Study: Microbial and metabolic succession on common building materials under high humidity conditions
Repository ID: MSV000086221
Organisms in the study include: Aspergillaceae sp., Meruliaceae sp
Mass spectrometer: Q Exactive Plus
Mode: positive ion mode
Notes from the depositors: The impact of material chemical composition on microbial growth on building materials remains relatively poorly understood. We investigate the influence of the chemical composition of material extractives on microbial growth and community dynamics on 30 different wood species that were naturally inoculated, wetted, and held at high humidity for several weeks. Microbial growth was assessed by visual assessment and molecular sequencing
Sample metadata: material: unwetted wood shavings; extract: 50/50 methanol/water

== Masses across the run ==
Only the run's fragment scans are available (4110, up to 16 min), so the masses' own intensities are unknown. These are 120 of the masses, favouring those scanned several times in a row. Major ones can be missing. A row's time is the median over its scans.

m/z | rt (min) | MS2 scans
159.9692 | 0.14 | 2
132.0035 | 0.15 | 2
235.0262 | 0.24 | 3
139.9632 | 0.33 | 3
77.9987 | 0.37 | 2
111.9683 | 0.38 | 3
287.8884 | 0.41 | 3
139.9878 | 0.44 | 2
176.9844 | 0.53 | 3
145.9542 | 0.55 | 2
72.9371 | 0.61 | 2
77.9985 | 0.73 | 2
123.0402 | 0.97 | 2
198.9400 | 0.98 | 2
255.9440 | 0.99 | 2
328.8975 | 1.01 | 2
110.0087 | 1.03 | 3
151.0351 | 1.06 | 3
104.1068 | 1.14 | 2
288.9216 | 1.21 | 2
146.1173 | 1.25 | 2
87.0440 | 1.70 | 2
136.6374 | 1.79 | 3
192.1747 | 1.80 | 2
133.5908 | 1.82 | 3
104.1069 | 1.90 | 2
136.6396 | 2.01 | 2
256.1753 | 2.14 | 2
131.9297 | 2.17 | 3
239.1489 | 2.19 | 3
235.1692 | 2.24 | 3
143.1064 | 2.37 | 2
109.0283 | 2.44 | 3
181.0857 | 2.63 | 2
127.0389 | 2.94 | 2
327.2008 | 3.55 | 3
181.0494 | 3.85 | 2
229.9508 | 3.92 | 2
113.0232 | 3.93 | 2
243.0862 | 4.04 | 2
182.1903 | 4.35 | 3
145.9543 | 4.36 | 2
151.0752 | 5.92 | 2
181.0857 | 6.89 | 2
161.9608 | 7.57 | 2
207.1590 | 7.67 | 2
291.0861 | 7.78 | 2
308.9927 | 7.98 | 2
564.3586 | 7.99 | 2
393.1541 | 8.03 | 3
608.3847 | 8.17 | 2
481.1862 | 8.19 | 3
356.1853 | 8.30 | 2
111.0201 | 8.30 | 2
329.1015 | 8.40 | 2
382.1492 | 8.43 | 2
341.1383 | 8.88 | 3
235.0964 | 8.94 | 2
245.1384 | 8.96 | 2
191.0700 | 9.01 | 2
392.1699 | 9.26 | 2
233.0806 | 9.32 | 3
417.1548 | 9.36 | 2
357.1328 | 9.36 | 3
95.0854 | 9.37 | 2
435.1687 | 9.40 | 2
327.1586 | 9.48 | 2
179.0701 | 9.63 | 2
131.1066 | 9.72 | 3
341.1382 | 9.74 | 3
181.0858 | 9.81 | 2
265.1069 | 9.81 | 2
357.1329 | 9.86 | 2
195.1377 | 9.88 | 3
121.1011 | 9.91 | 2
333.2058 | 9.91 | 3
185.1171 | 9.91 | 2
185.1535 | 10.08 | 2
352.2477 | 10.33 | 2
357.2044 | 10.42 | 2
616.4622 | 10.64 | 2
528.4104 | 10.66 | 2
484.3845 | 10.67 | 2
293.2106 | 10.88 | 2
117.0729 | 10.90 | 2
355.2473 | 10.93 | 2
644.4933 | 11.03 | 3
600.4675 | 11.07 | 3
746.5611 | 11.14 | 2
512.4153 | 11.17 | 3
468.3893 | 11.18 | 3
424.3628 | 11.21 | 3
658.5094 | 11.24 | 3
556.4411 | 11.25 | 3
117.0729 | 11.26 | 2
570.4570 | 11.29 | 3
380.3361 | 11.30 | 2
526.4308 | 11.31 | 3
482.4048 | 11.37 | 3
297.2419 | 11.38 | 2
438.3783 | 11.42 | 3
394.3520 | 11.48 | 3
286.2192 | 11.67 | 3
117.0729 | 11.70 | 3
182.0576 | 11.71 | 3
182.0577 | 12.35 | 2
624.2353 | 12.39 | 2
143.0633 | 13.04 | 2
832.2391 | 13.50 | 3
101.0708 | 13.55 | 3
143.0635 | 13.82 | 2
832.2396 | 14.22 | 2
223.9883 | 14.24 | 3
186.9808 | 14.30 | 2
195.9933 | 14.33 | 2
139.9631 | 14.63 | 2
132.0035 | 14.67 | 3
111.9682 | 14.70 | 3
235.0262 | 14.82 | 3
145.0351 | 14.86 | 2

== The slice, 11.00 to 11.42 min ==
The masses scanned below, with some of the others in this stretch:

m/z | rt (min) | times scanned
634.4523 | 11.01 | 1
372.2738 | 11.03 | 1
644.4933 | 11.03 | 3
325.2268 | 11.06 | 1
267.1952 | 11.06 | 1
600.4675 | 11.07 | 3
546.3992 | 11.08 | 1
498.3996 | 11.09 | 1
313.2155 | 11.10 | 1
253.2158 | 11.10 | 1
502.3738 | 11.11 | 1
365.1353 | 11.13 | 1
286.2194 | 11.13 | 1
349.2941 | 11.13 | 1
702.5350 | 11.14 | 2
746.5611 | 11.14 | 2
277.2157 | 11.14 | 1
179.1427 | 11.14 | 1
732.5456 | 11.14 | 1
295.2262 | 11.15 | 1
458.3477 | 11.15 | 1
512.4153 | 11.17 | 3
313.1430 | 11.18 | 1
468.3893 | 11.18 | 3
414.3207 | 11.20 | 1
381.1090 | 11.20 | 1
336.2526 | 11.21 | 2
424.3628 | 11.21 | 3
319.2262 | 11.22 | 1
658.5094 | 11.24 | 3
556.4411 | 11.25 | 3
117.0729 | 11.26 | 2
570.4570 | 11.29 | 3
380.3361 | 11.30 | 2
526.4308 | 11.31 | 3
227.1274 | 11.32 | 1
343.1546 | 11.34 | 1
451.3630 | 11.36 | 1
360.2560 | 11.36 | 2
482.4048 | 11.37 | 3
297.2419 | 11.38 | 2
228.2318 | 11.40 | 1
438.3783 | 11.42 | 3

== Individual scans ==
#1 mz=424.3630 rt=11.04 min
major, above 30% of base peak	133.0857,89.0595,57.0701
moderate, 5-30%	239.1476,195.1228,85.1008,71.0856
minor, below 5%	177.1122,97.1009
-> [M+NH4]+ of C22H46O6; a weak lead is Laureth-5, CCCCCCCCCCCCOCCOCCOCCOCCOCCO or something close to it.
Annotated peaks:
- 57.0701 C4H9+
- 71.0856 C5H11+
- 85.1008 C6H13+
- 97.1009 C7H13+
- 195.1228 C8H19O5+
- 239.1476 C10H23O6+

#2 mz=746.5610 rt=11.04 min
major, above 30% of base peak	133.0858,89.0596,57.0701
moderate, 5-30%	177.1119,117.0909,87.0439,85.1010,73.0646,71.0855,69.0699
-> Likely formula C37H76O13 ([M+NH4]+, ion C37H80NO13+).
Annotated peaks:
- 57.0701 C4H9+
- 69.0699 C5H9+
- 71.0855 C5H11+
- 73.0646 C4H9O+
- 85.1010 C6H13+
- 87.0439 C4H7O2+
- 89.0596 C4H9O2+
- 117.0909 C6H13O2+
- 133.0858 C6H13O3+
- 177.1119 C8H17O4+

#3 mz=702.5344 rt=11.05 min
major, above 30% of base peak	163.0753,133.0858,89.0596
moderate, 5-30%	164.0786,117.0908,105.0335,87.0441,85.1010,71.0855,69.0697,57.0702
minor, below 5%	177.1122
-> Likely formula C35H72O12 ([M+NH4]+, ion C35H76NO12+).
Annotated peaks:
- 57.0702 C4H9+
- 69.0697 C5H9+
- 71.0855 C5H11+
- 85.1010 C6H13+
- 87.0441 C4H7O2+
- 89.0596 C4H9O2+
- 105.0335 C7H5O+
- 117.0908 C6H13O2+
- 133.0858 C6H13O3+
- 163.0753 C10H11O2+
- 177.1122 C8H17O4+

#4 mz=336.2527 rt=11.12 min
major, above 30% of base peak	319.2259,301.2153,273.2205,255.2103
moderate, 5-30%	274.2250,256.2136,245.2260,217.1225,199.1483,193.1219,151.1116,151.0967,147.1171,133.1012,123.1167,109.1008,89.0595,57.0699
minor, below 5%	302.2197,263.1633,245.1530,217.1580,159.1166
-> Composition C20H34NO3+; not identified further.
Annotated peaks:
- 57.0699 C4H9+
- 109.1008 C8H13+
- 123.1167 C9H15+
- 133.1012 C10H13+
- 147.1171 C11H15+
- 151.1116 C10H15O+
- 159.1166 C12H15+
- 193.1219 C12H17O2+
- 217.1580 C15H21O+
- 245.2260 C18H29+
- 255.2103 C19H27+
- 263.1633 C16H23O3+
- 273.2205 C19H29O+
- 301.2153 C20H29O2+
- 319.2259 C20H31O3+

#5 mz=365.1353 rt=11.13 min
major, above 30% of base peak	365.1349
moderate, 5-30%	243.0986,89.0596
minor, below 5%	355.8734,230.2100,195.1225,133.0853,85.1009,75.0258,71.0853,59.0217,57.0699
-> [M+Na]+ of C20H22O5; best candidate, uncertain: Di(propylene glycol) dibenzoate, CC(COCC(C)OC(=O)c1ccccc1)OC(=O)c1ccccc1. Class: Benzene and substituted derivatives. This ion alone may not settle the call.
Annotated peaks:
- 57.0699 C4H9+
- 71.0853 C5H11+
- 85.1009 C6H13+
- 243.0986 C13H16NaO3+
- 365.1349 precursor

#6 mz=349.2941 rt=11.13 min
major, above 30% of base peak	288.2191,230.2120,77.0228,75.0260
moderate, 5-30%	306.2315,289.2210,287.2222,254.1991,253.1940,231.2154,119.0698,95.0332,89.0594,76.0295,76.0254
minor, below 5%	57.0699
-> Fragments with one fitting formula: 119.0698 C5H11O3+, 89.0594 C4H9O2+, 77.0228 C2H5O3+. Possible markers: 89.0594 (polyethylene glycol unit).

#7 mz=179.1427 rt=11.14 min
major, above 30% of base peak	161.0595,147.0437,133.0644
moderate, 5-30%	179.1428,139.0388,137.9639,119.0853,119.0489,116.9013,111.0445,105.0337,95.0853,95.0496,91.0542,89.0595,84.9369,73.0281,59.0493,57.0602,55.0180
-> Tentative composition C12H19O+. Some main peaks are unassigned, so the spectrum may be mixed.

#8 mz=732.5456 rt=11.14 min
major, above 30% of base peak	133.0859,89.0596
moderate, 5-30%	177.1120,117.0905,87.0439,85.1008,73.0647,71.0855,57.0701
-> [M+NH4]+ of C36H74O13; a weak lead is CCCCCCCCCCCCOCCOCCOCCOCCOCCOCCOCCOCCOCCOCCOCCOCCO or something close to it.
Annotated peaks:
- 57.0701 C4H9+
- 71.0855 C5H11+
- 73.0647 C4H9O+
- 85.1008 C6H13+
- 87.0439 C4H7O2+
- 89.0596 C4H9O2+
- 117.0905 C6H13O2+
- 133.0859 C6H13O3+
- 177.1120 C8H17O4+

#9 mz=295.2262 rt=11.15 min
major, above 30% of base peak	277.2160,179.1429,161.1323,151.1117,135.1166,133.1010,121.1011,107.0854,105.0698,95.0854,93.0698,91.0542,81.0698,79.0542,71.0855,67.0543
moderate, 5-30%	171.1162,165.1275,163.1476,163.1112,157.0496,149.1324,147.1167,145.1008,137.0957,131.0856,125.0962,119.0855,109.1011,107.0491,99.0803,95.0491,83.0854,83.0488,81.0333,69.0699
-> Lipid FA 18:3;O (C18H30O3, [M+H]+), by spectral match.
Annotated peaks:
- 67.0543 C5H7+
- 69.0699 C5H9+
- 71.0855 C5H11+
- 79.0542 C6H7+
- 81.0698 C6H9+
- 83.0488 C5H7O+
- 83.0854 C6H11+
- 91.0542 C7H7+
- 93.0698 C7H9+
- 95.0491 C6H7O+
- 95.0854 C7H11+
- 99.0803 C6H11O+
- 105.0698 C8H9+
- 107.0491 C7H7O+
- 107.0854 C8H11+
- 109.1011 C8H13+
- 119.0855 C9H11+
- 121.1011 C9H13+
- 131.0856 C10H11+
- 133.1010 C10H13+
- 135.1166 C10H15+
- 137.0957 C9H13O+
- 145.1008 C11H13+
- 147.1167 C11H15+
- 149.1324 C11H17+
- 151.1117 C10H15O+
- 161.1323 C12H17+
- 163.1112 C11H15O+
- 163.1476 C12H19+
- 179.1429 C12H19O+
- 277.2160 C18H29O2+

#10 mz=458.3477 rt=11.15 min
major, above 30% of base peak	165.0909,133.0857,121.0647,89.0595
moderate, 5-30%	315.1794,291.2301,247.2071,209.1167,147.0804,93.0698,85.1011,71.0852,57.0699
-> Likely formula C25H44O6 ([M+NH4]+, ion C25H48NO6+). Class: Benzene and substituted derivatives.
Structure candidates for C25H44O6 [M+NH4]+, most likely first:
- 0.28 CCCCCCC(C)(C)c1ccc(OCCOCCOCCOCCOCCO)cc1
- 0.14 CCCCCCCCCc1ccc(OCCOCCOCCOCCOCCO)cc1
- 0.58 none of these
Annotated peaks:
- 57.0699 C4H9+
- 71.0852 C5H11+
- 85.1011 C6H13+
- 93.0698 C7H9+
- 121.0647 C8H9O+
- 147.0804 C10H11O+
- 165.0909 C10H13O2+
- 209.1167 C12H17O3+
- 315.1794 C16H27O6+

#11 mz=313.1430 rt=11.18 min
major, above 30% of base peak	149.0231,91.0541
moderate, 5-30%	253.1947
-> Benzyl butyl phthalate, CCCCOC(=O)c1ccccc1C(=O)OCc1ccccc1 or a close isomer (C19H20O4, [M+H]+). Class: Benzene and substituted derivatives.
Structure candidates for C19H20O4 [M+H]+, most likely first:
- 0.46 Benzyl butyl phthalate, CCCCOC(=O)c1ccccc1C(=O)OCc1ccccc1
- 0.54 none of these
Annotated peaks:
- 91.0541 C7H7+
- 149.0231 C8H5O3+

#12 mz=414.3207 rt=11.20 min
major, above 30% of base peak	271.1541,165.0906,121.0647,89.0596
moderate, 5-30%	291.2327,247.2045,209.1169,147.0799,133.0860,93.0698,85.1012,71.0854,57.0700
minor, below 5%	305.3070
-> [M+NH4]+ of C23H40O5; a weak lead is nonoxynol 4, CCCCCCCCCc1ccc(OCCOCCOCCOCCO)cc1 or something close to it.
Annotated peaks:
- 57.0700 C4H9+
- 71.0854 C5H11+
- 85.1012 C6H13+
- 93.0698 C7H9+
- 121.0647 C8H9O+
- 147.0799 C10H11O+
- 165.0906 C10H13O2+
- 209.1169 C12H17O3+
- 271.1541 C14H23O5+

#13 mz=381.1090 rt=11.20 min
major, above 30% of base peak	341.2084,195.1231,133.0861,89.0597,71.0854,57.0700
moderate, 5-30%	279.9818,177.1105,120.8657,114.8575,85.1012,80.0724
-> Appears at about the same time as scan 5, and the two masses fit one molecule, C20H22O5, as [M+Na]+ there and [M+K]+ here. From this scan alone: Fragments with one fitting formula: 133.0861 C6H13O3+, 89.0597 C4H9O2+, 85.1012 C6H13+, 71.0854 C5H11+, 57.0700 C4H9+. Possible markers: 133.0861 (polyethylene glycol unit), 89.0597 (polyethylene glycol unit).

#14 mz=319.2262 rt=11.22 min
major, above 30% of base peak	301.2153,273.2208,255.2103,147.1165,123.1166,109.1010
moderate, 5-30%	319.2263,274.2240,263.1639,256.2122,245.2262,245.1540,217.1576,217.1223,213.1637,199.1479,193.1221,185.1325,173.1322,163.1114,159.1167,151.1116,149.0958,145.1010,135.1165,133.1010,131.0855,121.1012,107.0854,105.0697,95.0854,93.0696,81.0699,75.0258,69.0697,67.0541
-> Composition C20H31O3+; not identified further.
Annotated peaks:
- 67.0541 C5H7+
- 69.0697 C5H9+
- 81.0699 C6H9+
- 93.0696 C7H9+
- 95.0854 C7H11+
- 105.0697 C8H9+
- 107.0854 C8H11+
- 109.1010 C8H13+
- 121.1012 C9H13+
- 123.1166 C9H15+
- 131.0855 C10H11+
- 133.1010 C10H13+
- 135.1165 C10H15+
- 145.1010 C11H13+
- 147.1165 C11H15+
- 149.0958 C10H13O+
- 151.1116 C10H15O+
- 159.1167 C12H15+
- 163.1114 C11H15O+
- 173.1322 C13H17+
- 185.1325 C14H17+
- 193.1221 C12H17O2+
- 199.1479 C15H19+
- 213.1637 C16H21+
- 217.1223 C14H17O2+
- 217.1576 C15H21O+
- 245.1540 C16H21O2+
- 245.2262 C18H29+
- 255.2103 C19H27+
- 263.1639 C16H23O3+
- 273.2208 C19H29O+
- 301.2153 C20H29O2+
- 319.2263 precursor

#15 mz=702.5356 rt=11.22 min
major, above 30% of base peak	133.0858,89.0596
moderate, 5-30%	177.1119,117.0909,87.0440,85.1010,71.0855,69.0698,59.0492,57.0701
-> Likely formula C35H72O12 ([M+NH4]+, ion C35H76NO12+).
Annotated peaks:
- 57.0701 C4H9+
- 59.0492 C3H7O+
- 69.0698 C5H9+
- 71.0855 C5H11+
- 85.1010 C6H13+
- 87.0440 C4H7O2+
- 89.0596 C4H9O2+
- 117.0909 C6H13O2+
- 133.0858 C6H13O3+
- 177.1119 C8H17O4+

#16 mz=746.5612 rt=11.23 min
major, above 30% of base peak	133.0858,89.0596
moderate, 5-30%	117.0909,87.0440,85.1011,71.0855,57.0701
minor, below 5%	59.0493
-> Likely formula C37H76O13 ([M+NH4]+, ion C37H80NO13+).
Annotated peaks:
- 57.0701 C4H9+
- 59.0493 C3H7O+
- 71.0855 C5H11+
- 85.1011 C6H13+
- 87.0440 C4H7O2+
- 89.0596 C4H9O2+
- 117.0909 C6H13O2+
- 133.0858 C6H13O3+

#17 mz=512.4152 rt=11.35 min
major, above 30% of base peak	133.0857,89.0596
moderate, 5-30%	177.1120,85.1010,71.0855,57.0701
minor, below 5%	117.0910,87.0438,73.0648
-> [M+NH4]+ of C26H54O8; a weak lead is Dodecylheptaglycol, CCCCCCCCCCCCOCCOCCOCCOCCOCCOCCOCCO or something close to it.
Annotated peaks:
- 57.0701 C4H9+
- 71.0855 C5H11+
- 73.0648 C4H9O+
- 85.1010 C6H13+
- 87.0438 C4H7O2+
- 89.0596 C4H9O2+
- 117.0910 C6H13O2+
- 133.0857 C6H13O3+
- 177.1120 C8H17O4+

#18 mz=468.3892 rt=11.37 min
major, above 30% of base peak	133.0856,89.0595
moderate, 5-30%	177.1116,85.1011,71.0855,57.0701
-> [M+NH4]+ of C24H50O7; a weak lead is Hexaethylene glycol monododecyl ether, CCCCCCCCCCCCOCCOCCOCCOCCOCCOCCO or something close to it.
Annotated peaks:
- 57.0701 C4H9+
- 71.0855 C5H11+
- 85.1011 C6H13+

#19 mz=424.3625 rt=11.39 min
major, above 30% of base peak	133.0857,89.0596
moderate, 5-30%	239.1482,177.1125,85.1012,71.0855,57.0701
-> [M+NH4]+ of C22H46O6; a weak lead is Laureth-5, CCCCCCCCCCCCOCCOCCOCCOCCOCCO or something close to it.
Annotated peaks:
- 57.0701 C4H9+
- 71.0855 C5H11+
- 85.1012 C6H13+
- 239.1482 C10H23O6+

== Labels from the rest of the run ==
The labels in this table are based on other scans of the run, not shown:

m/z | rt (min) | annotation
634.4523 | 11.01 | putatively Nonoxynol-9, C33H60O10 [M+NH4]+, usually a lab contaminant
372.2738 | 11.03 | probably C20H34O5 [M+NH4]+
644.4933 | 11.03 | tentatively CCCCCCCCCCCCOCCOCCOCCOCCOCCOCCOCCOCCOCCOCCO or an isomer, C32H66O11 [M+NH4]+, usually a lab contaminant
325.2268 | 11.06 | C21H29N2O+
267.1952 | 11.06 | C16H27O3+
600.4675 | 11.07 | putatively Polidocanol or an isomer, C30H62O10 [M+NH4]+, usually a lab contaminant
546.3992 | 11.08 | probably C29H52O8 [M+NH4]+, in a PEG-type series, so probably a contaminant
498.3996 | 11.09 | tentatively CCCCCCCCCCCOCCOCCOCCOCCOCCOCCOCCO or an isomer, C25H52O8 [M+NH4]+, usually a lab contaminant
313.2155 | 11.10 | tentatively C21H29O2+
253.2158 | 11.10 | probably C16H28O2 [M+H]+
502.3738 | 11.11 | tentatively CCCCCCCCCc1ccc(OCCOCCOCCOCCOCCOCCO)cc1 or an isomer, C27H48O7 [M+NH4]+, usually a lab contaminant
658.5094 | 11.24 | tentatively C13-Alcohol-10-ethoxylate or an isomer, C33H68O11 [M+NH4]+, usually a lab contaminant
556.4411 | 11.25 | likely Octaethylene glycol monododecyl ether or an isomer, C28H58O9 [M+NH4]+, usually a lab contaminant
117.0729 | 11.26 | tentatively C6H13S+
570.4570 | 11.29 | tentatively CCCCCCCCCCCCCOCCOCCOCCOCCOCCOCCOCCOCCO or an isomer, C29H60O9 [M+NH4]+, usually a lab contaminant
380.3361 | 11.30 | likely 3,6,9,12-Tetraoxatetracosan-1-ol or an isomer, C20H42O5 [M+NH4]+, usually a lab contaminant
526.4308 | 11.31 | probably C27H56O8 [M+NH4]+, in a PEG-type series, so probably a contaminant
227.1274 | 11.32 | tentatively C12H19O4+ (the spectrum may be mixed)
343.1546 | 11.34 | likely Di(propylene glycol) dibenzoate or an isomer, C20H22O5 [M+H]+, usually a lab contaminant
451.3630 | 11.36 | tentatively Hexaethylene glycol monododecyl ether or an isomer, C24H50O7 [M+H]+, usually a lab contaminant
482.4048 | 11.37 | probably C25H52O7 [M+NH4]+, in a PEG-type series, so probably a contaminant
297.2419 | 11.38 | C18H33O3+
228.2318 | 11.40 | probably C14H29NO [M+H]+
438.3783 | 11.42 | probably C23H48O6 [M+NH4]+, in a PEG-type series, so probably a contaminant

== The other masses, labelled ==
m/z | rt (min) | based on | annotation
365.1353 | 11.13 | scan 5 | tentatively Di(propylene glycol) dibenzoate, C20H22O5 [M+Na]+, usually a lab contaminant
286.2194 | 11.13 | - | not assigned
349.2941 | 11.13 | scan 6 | not assigned
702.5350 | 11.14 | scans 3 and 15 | probably C35H72O12 [M+NH4]+
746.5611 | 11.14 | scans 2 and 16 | probably C37H76O13 [M+NH4]+
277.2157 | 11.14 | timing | probably [M+H-H2O]+ of the molecule that gives 295.2262 (putatively FA 18:3;O)
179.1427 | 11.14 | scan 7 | tentatively C12H19O+ (the spectrum may be mixed)
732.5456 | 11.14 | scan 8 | tentatively CCCCCCCCCCCCOCCOCCOCCOCCOCCOCCOCCOCCOCCOCCOCCOCCO or an isomer, C36H74O13 [M+NH4]+, usually a lab contaminant
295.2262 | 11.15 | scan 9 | putatively FA 18:3;O, C18H30O3 [M+H]+
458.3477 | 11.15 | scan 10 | probably C25H44O6 [M+NH4]+, in a PEG-type series, so probably a contaminant
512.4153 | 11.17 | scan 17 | tentatively Dodecylheptaglycol or an isomer, C26H54O8 [M+NH4]+, usually a lab contaminant
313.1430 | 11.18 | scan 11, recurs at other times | Benzyl butyl phthalate or an isomer, C19H20O4 [M+H]+, usually a lab contaminant (perhaps background, or a peak's tail)
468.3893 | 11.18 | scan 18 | tentatively Hexaethylene glycol monododecyl ether or an isomer, C24H50O7 [M+NH4]+, usually a lab contaminant
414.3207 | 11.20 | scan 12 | tentatively nonoxynol 4 or an isomer, C23H40O5 [M+NH4]+, usually a lab contaminant
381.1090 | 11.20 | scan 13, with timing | probably [M+K]+ of the molecule that gives 365.1353 (tentatively Di(propylene glycol) dibenzoate), usually a lab contaminant
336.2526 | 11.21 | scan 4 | C20H34NO3+
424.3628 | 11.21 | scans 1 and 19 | tentatively Laureth-5 or an isomer, C22H46O6 [M+NH4]+, usually a lab contaminant
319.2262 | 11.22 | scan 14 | C20H31O3+
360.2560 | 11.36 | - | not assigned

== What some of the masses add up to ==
- At 11.13 min, 2 masses probably come from one molecule, tentatively Di(propylene glycol) dibenzoate (C20H22O5), usually a lab contaminant: 365.1353 [M+Na]+ and 381.1090 [M+K]+.
- At 11.15 min, 2 masses probably come from one molecule, putatively FA 18:3;O (C18H30O3): 295.2262 [M+H]+ and 277.2157 [M+H-H2O]+.